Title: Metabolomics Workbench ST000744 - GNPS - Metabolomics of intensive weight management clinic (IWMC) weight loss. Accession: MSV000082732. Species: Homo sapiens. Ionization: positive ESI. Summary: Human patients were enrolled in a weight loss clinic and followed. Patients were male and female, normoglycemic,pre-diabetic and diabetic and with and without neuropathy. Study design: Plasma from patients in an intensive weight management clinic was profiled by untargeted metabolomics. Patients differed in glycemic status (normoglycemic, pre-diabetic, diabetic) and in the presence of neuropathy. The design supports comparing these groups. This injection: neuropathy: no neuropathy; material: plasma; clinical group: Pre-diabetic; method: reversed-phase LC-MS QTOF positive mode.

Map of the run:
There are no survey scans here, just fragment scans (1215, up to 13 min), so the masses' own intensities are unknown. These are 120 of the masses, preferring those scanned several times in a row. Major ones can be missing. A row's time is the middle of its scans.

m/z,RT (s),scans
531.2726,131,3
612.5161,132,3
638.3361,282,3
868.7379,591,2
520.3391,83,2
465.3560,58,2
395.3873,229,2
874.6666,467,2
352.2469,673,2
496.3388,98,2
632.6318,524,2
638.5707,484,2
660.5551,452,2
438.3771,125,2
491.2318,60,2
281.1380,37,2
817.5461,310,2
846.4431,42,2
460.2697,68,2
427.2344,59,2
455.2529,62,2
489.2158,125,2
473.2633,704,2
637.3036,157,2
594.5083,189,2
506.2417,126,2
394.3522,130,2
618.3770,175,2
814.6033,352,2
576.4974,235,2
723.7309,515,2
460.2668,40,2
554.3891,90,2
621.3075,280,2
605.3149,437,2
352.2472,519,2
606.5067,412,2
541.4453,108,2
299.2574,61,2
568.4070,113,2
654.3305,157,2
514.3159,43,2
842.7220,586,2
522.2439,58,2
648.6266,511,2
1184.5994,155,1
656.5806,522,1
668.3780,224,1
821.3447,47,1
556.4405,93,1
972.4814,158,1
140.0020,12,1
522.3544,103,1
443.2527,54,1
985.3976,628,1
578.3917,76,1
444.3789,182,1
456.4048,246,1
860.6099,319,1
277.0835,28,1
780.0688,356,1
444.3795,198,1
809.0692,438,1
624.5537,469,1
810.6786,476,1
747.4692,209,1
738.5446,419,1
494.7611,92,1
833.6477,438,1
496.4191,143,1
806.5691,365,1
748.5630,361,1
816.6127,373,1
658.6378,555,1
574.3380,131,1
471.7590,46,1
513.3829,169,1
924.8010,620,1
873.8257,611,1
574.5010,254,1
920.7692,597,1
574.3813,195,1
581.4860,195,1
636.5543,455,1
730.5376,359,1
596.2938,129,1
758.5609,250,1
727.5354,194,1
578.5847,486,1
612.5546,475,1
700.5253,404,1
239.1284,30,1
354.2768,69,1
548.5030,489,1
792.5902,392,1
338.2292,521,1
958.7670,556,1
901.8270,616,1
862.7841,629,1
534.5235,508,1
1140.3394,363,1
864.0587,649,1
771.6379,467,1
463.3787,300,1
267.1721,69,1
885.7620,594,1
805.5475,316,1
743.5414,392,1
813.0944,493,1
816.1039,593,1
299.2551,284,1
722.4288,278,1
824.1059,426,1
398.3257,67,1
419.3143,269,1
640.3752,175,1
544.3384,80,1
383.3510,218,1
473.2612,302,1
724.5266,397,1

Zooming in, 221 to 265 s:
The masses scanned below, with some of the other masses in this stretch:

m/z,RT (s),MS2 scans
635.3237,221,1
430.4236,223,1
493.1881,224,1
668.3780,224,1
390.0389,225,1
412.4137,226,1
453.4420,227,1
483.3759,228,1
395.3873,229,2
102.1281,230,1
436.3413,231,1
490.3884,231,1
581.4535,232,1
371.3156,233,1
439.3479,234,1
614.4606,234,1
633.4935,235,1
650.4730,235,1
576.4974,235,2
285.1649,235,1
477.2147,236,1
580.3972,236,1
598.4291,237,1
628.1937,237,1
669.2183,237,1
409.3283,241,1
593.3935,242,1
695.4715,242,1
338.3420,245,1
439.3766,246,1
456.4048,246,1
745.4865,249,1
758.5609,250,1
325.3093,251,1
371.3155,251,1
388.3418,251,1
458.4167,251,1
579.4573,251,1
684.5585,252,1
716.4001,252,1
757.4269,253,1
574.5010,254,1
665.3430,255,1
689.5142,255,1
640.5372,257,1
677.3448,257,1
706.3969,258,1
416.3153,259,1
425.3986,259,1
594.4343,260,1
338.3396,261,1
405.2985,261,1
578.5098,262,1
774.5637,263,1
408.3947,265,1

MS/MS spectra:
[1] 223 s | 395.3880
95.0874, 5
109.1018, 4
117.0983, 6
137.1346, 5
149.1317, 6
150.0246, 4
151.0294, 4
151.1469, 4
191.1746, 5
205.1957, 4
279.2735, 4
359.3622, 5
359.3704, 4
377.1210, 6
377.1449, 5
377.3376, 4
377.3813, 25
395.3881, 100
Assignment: The ion is C26H51O2+. A better scan would help confirm this.

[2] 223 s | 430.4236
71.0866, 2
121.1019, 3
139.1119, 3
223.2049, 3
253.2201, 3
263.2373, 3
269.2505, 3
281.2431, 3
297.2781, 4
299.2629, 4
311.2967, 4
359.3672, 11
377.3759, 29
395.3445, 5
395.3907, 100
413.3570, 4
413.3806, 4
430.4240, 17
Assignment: Tentative formulas, best first: C26H56NO3+, score 0.61. Top candidate: [M+H]+ of C26H55NO3. If C26H56NO3+: peaks explained: 395.3907 C26H51O2+, 377.3759 C26H49O+, 359.3672 C26H47+.

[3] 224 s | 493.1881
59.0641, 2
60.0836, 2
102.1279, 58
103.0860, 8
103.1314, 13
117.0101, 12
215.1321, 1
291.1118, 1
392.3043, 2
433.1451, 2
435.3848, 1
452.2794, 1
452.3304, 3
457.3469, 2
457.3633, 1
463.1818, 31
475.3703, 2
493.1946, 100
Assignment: By mass alone: 103.0860 C4H11N2O+, 102.1279 C6H16N+.

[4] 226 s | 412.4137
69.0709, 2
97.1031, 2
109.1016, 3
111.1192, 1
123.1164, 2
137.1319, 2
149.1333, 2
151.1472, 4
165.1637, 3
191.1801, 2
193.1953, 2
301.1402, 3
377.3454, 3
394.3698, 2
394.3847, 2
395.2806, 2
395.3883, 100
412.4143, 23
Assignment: Likely formula C26H50O2 ([M+NH4]+, ion C26H54NO2+). (p = 0.81). Likely class: Fatty Acyls.
Peaks: 412.4143 C26H54NO2+ precursor; 395.3883 C26H51O2+ loss of NH3

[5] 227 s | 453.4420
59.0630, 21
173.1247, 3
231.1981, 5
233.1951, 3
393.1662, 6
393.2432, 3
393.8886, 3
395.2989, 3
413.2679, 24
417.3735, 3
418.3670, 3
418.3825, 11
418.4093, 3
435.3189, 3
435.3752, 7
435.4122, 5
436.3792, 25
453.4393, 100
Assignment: Tentative composition C28H57N2O2+. This ion alone may not settle the call.

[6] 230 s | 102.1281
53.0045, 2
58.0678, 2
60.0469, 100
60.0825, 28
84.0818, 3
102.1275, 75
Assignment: Tentative composition C6H16N+. Much of the strong signal is not assigned to this ion.

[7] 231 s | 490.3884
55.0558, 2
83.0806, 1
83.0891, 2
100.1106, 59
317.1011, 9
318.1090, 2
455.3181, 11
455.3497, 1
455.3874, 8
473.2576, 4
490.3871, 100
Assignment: Tentative composition C30H52NO4+. A better scan would help confirm this.

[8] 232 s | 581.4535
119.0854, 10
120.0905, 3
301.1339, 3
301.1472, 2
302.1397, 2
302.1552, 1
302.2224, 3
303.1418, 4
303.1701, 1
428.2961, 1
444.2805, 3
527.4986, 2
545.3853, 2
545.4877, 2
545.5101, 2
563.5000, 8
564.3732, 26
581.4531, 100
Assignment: The ion is C36H62NaO4+. This ion alone may not settle the call.

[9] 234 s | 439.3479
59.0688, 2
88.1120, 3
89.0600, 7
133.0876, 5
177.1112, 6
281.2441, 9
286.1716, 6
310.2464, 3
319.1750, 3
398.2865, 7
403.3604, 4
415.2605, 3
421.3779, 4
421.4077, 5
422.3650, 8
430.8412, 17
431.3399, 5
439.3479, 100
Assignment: By mass alone: 89.0600 C4H9O2+, 88.1120 C5H14N+. Often a marker: 89.0600 (polyethylene glycol unit); isomers are possible.

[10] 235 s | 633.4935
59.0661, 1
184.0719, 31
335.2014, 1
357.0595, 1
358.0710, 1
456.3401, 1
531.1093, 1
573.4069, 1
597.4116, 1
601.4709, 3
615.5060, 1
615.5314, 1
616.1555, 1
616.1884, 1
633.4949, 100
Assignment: Level 3: SM 29:1;O2 | C34H69N2O6P | [M+H]+.
Peaks: 633.4949 C34H70N2O6P+ precursor; 601.4709 C33H66N2O5P+ loss of CH4O

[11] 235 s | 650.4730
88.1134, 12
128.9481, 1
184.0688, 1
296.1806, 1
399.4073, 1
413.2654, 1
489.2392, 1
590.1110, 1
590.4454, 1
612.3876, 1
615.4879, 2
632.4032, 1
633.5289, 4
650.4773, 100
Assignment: Tentative composition C34H69NO8P+.

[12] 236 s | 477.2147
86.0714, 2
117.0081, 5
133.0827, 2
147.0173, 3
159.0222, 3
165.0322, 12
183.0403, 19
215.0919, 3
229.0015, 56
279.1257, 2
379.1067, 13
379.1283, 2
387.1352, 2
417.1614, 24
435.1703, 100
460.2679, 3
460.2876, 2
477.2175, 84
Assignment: Tentative composition C22H39O7P2+. (p = 0.74).
Peaks: 477.2175 C22H39O7P2+ precursor; 435.1703 C19H33O7P2+ loss of C3H6; 417.1614 C19H31O6P2+ loss of C3H8O; 379.1067 C15H25O7P2+ loss of C7H14; 229.0015 C5H11O6P2+

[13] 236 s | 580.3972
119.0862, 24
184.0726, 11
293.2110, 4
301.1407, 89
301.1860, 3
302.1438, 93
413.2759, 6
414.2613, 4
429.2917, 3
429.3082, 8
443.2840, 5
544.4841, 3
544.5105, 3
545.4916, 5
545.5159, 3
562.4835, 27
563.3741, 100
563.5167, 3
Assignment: Tentative formulas, best first: C29H59NO8P+, score 0.67. If C29H59NO8P+: assigned product ions: 563.3741 C29H56O8P+, 301.1407 C11H26O7P+, 184.0726 C5H15NO4P+, 119.0862 C9H11+.

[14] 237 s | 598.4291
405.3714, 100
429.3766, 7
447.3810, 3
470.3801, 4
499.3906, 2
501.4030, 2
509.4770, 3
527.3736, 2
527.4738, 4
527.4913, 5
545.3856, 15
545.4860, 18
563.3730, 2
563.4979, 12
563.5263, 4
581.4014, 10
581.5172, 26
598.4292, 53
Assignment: Likely formula C33H56O8 ([M+NH4]+, ion C33H60NO8+). A better scan would help confirm this. (p = 0.86).
Possible structures for C33H56O8 [M+NH4]+ (probability): CCCCCCCCCCCCCCCCCCCCCc1cc(O)cc(OC2OC(C(=O)O)C(O)C(O)C2O)c1 (in silico) (17%); not listed (83%)
Peaks: 598.4292 C33H60NO8+ precursor; 581.4014 C33H57O8+ loss of NH3; 545.3856 C33H53O6+ loss of 2 H2O + NH3; 405.3714 C27H49O2+

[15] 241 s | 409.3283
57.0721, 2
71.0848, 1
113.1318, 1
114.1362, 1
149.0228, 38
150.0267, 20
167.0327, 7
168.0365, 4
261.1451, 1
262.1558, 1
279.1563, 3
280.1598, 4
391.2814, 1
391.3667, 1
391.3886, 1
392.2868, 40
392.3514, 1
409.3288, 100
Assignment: The ion is C23H46NaO4+. This ion alone may not settle the call.

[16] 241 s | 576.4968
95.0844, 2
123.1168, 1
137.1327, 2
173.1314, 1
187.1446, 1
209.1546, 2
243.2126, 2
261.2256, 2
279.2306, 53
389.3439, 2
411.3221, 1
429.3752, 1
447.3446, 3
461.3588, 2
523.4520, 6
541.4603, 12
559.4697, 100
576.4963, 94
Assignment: Likely formula C36H62O4 ([M+NH4]+, ion C36H66NO4+). (p = 0.98).
Peaks: 576.4963 C36H66NO4+ precursor; 559.4697 C36H63O4+ loss of NH3; 541.4603 C36H61O3+ loss of H2O + NH3; 523.4520 C36H59O2+ loss of 2 H2O + NH3; 279.2306 C18H31O2+

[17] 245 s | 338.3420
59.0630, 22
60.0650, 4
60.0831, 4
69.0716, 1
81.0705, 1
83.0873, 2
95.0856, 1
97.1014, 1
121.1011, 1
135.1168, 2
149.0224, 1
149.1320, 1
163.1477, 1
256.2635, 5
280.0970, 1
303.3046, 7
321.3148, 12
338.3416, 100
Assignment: The ion is C22H44NO+.

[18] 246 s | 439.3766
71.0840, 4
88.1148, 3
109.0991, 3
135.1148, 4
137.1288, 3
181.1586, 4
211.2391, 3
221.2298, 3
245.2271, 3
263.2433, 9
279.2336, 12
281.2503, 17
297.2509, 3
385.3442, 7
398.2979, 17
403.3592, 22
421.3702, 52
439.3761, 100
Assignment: Tentative composition C27H51O4+. This ion alone may not settle the call.

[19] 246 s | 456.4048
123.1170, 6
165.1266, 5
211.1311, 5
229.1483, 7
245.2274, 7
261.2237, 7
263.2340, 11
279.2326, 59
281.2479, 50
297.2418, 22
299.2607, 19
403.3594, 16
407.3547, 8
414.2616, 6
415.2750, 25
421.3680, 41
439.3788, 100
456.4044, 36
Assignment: Tentative composition C27H54NO4+. (p = 0.89).
Peaks: 456.4044 C27H54NO4+ precursor; 439.3788 C27H51O4+ loss of NH3; 421.3680 C27H49O3+ loss of H2O + NH3; 403.3594 C27H47O2+ loss of 2 H2O + NH3; 297.2418 C18H33O3+; 281.2479 C18H33O2+; 245.2274 C18H29+; 165.1266 C11H17O+; 123.1170 C9H15+

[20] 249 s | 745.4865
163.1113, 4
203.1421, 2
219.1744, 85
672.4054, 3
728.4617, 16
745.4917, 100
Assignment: Tentatively CC(C)(C)c1cc(Cn2c(=O)n(Cc3cc(C(C)(C)C)c(O)c(C(C)(C)C)c3)c(=O)n(Cc3cc(C(C)(C)C)c(O)c(C(C)(C)C)c3)c2=O)ccc1O (C44H61N3O6, [M+NH4]+). (p = 0.67). Likely class: Benzene and substituted derivatives.
Possible structures for C44H61N3O6 [M+NH4]+ (probability): CC(C)(C)c1cc(Cn2c(=O)n(Cc3cc(C(C)(C)C)c(O)c(C(C)(C)C)c3)c(=O)n(Cc3cc(C(C)(C)C)c(O)c(C(C)(C)C)c3)c2=O)ccc1O (67%); not listed (33%)
Peaks: 745.4917 C44H65N4O6+ precursor; 728.4617 C44H62N3O6+ loss of NH3; 219.1744 C15H23O+; 163.1113 C11H15O+

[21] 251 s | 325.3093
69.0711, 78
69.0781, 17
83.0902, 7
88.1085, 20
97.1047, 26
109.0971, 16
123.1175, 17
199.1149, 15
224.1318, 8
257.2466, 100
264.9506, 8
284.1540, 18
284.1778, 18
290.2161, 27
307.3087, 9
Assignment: Tentative composition C21H41O2+.

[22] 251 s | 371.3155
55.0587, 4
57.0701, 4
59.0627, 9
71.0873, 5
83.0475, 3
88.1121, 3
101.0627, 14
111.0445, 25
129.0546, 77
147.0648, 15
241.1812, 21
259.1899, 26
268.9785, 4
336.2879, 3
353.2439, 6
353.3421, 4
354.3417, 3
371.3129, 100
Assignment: [M+H]+, C22H42O4, CCCCC(CC)COC(=O)CCCCC(=O)OCC(CC)CCCC, Di(2-ethylhexyl) adipate [level 2]. Belongs to Lipids and lipid-like molecules > Fatty Acyls.
Peaks: 371.3129 C22H43O4+ precursor; 259.1899 C14H27O4+; 241.1812 C14H25O3+; 147.0648 C6H11O4+; 129.0546 C6H9O3+; 111.0445 C6H7O2+; 57.0701 C4H9+

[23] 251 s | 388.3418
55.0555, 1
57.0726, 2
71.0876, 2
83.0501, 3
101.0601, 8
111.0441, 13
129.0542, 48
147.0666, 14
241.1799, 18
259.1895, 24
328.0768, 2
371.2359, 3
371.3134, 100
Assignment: Comes out with scan 22, and together they fit one molecule, C22H42O4, as [M+H]+ there and [M+NH4]+ here. The ion is then C22H46NO4+.
Peaks: 371.3134 C22H43O4+ loss of NH3; 259.1895 C14H27O4+; 129.0542 C6H9O3+; 111.0441 C6H7O2+; 101.0601 C5H9O2+

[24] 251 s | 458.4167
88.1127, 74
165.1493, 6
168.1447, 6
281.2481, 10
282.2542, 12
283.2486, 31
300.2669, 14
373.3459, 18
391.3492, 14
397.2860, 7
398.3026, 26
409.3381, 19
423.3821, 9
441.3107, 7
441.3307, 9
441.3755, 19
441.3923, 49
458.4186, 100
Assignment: Mass differences fit NH3 to 441.3923, H2O + NH3 to 423.3821. By mass alone: 88.1127 C5H14N+.

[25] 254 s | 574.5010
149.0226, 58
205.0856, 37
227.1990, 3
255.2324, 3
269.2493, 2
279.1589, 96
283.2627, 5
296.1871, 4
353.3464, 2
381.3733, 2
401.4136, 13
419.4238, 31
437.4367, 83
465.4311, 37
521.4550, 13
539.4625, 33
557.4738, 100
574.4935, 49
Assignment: Mass differences fit NH3 to 557.4738, H2O + NH3 to 539.4625.

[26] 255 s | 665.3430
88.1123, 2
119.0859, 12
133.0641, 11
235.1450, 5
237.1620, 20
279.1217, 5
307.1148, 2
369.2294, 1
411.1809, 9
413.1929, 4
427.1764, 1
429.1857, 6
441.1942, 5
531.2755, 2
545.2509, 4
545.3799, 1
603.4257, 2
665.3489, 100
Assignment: By mass alone: 119.0859 C9H11+, 88.1123 C5H14N+.

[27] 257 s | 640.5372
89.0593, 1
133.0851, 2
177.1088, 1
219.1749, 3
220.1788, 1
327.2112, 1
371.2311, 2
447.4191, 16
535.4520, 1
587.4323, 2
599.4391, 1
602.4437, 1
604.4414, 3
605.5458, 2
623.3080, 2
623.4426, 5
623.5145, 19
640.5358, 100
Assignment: Tentative composition C34H74NO9+. This spectrum alone may not be enough to confirm it.

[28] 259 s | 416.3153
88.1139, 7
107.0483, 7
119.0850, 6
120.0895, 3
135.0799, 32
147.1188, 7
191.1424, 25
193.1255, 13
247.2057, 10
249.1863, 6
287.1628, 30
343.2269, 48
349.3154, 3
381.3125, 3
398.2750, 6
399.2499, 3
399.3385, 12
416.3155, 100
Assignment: The ion is C26H42NO3+. (p = 0.93).
Possible structures for C26H38O3 [M+NH4]+ (probability): CC(C)(C)c1ccc(OCCCOCCCOc2ccc(C(C)(C)C)cc2)cc1 (in silico) (11%); not listed (89%)
Peaks: 416.3155 C26H42NO3+ precursor; 343.2269 C22H31O3+ loss of C4H11N; 287.1628 C18H23O3+; 249.1863 C16H25O2+; 247.2057 C17H27O+; 191.1424 C13H19O+; 135.0799 C9H11O+; 119.0850 C9H11+; 107.0483 C7H7O+

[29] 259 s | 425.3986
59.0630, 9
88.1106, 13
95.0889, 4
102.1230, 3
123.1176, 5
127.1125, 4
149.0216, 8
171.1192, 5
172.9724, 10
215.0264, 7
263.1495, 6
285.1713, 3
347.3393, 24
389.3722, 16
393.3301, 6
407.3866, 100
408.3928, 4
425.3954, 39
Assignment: Tentative composition C27H53O3+. (p = 0.80).
Possible structures for C27H52O3 [M+H]+ (probability): 14-oxoheptacosanoic acid, CCCCCCCCCCCCCC(=O)CCCCCCCCCCCCC(=O)O (8%); CCCCCC(C)(O)CCCC(C)CCCC1(C)CCC2CC(O)C(C)C(C)C2O1 (5%); 10-oxoheptacosanoic acid, CCCCCCCCCCCCCCCCCC(=O)CCCCCCCCC(=O)O (3%); not listed (84%)
Peaks: 425.3954 C27H53O3+ precursor; 407.3866 C27H51O2+ loss of H2O; 127.1125 C8H15O+; 123.1176 C9H15+

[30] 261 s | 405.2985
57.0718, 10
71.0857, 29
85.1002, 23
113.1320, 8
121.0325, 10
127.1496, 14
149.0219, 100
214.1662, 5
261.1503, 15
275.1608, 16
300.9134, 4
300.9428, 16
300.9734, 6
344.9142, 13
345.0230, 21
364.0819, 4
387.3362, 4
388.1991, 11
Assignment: By mass alone: 113.1320 C8H17+, 85.1002 C6H13+, 71.0857 C5H11+.

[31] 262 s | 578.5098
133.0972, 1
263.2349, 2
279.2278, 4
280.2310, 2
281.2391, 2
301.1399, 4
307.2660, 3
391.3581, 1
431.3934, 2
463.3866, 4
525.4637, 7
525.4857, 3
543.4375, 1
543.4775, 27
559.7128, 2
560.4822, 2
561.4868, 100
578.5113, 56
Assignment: Likely formula C36H64O4 ([M+NH4]+, ion C36H68NO4+). (p = 0.86). Likely class: Fatty Acyls.
Peaks: 578.5113 C36H68NO4+ precursor; 561.4868 C36H65O4+ loss of NH3; 543.4775 C36H63O3+ loss of H2O + NH3; 525.4637 C36H61O2+ loss of 2 H2O + NH3

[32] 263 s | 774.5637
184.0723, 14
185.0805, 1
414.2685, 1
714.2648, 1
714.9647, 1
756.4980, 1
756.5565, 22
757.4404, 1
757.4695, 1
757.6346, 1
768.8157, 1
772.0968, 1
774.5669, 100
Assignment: Probably PC 34:2;O, C42H80NO9P, as [M+H]+. (p = 0.73).
Peaks: 774.5669 C42H81NO9P+ precursor; 756.5565 C42H79NO8P+ loss of H2O; 185.0805 C9H13O4+; 184.0723 C5H15NO4P+

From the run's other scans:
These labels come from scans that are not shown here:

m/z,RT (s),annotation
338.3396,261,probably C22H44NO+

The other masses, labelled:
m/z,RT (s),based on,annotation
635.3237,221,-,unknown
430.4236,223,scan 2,unknown
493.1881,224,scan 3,unknown
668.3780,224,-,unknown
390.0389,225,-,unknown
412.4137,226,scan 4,probably C26H50O2 [M+NH4]+
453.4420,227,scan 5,tentatively C28H57N2O2+
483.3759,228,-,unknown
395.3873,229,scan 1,probably C26H51O2+
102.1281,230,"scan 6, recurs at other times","tentatively C6H16N+ (the spectrum may be mixed) (perhaps background, or a peak's tail)"
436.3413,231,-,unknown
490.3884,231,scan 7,tentatively C30H52NO4+
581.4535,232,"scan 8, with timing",probably [M+Na]+ of the molecule that gives 576.4974 (C36H62O4)
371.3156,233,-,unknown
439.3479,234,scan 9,unknown
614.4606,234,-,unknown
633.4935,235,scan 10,"SM 29:1;O2, C34H69N2O6P [M+H]+"
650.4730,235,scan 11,tentatively C34H69NO8P+
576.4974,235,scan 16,probably C36H62O4 [M+NH4]+
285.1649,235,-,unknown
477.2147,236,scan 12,tentatively C22H39O7P2+
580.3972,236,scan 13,unknown
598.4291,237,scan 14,probably C33H56O8 [M+NH4]+
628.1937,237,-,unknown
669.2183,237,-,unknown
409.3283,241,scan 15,probably C23H46NaO4+
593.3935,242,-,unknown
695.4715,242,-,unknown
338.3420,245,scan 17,probably C22H44NO+
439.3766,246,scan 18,tentatively C27H51O4+
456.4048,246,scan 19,tentatively C27H54NO4+
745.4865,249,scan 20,"tentatively CC(C)(C)c1cc(Cn2c(=O)n(Cc3cc(C(C)(C)C)c(O)c(C(C)(C)C)c3)c(=O)n(Cc3cc(C(C)(C)C)c(O)c(C(C)(C)C)c3)c2=O)ccc1O, C44H61N3O6 [M+NH4]+, usually a lab contaminant"
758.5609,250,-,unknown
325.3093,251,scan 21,tentatively C21H41O2+
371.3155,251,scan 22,"putatively Di(2-ethylhexyl) adipate, C22H42O4 [M+H]+, usually a lab contaminant"
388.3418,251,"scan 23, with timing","probably [M+NH4]+ of the molecule that gives 371.3155 (putatively Di(2-ethylhexyl) adipate), usually a lab contaminant"
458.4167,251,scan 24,unknown
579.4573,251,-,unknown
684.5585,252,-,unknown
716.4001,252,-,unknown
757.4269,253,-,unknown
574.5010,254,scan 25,unknown
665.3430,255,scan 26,unknown
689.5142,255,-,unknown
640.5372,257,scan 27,tentatively C34H74NO9+
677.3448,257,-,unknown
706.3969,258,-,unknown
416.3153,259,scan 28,C26H42NO3+
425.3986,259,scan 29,tentatively C27H53O3+
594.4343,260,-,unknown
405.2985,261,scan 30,unknown
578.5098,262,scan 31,probably C36H64O4 [M+NH4]+
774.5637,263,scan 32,"likely PC 34:2;O, C42H80NO9P [M+H]+"
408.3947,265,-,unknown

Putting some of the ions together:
- At 235 s, 2 masses probably come from one molecule, C36H62O4: 576.4974 [M+NH4]+ and 581.4535 [M+Na]+.
- At 251 s, 2 masses probably come from one molecule, putatively Di(2-ethylhexyl) adipate (C22H42O4), usually a lab contaminant: 371.3155 [M+H]+ and 388.3418 [M+NH4]+.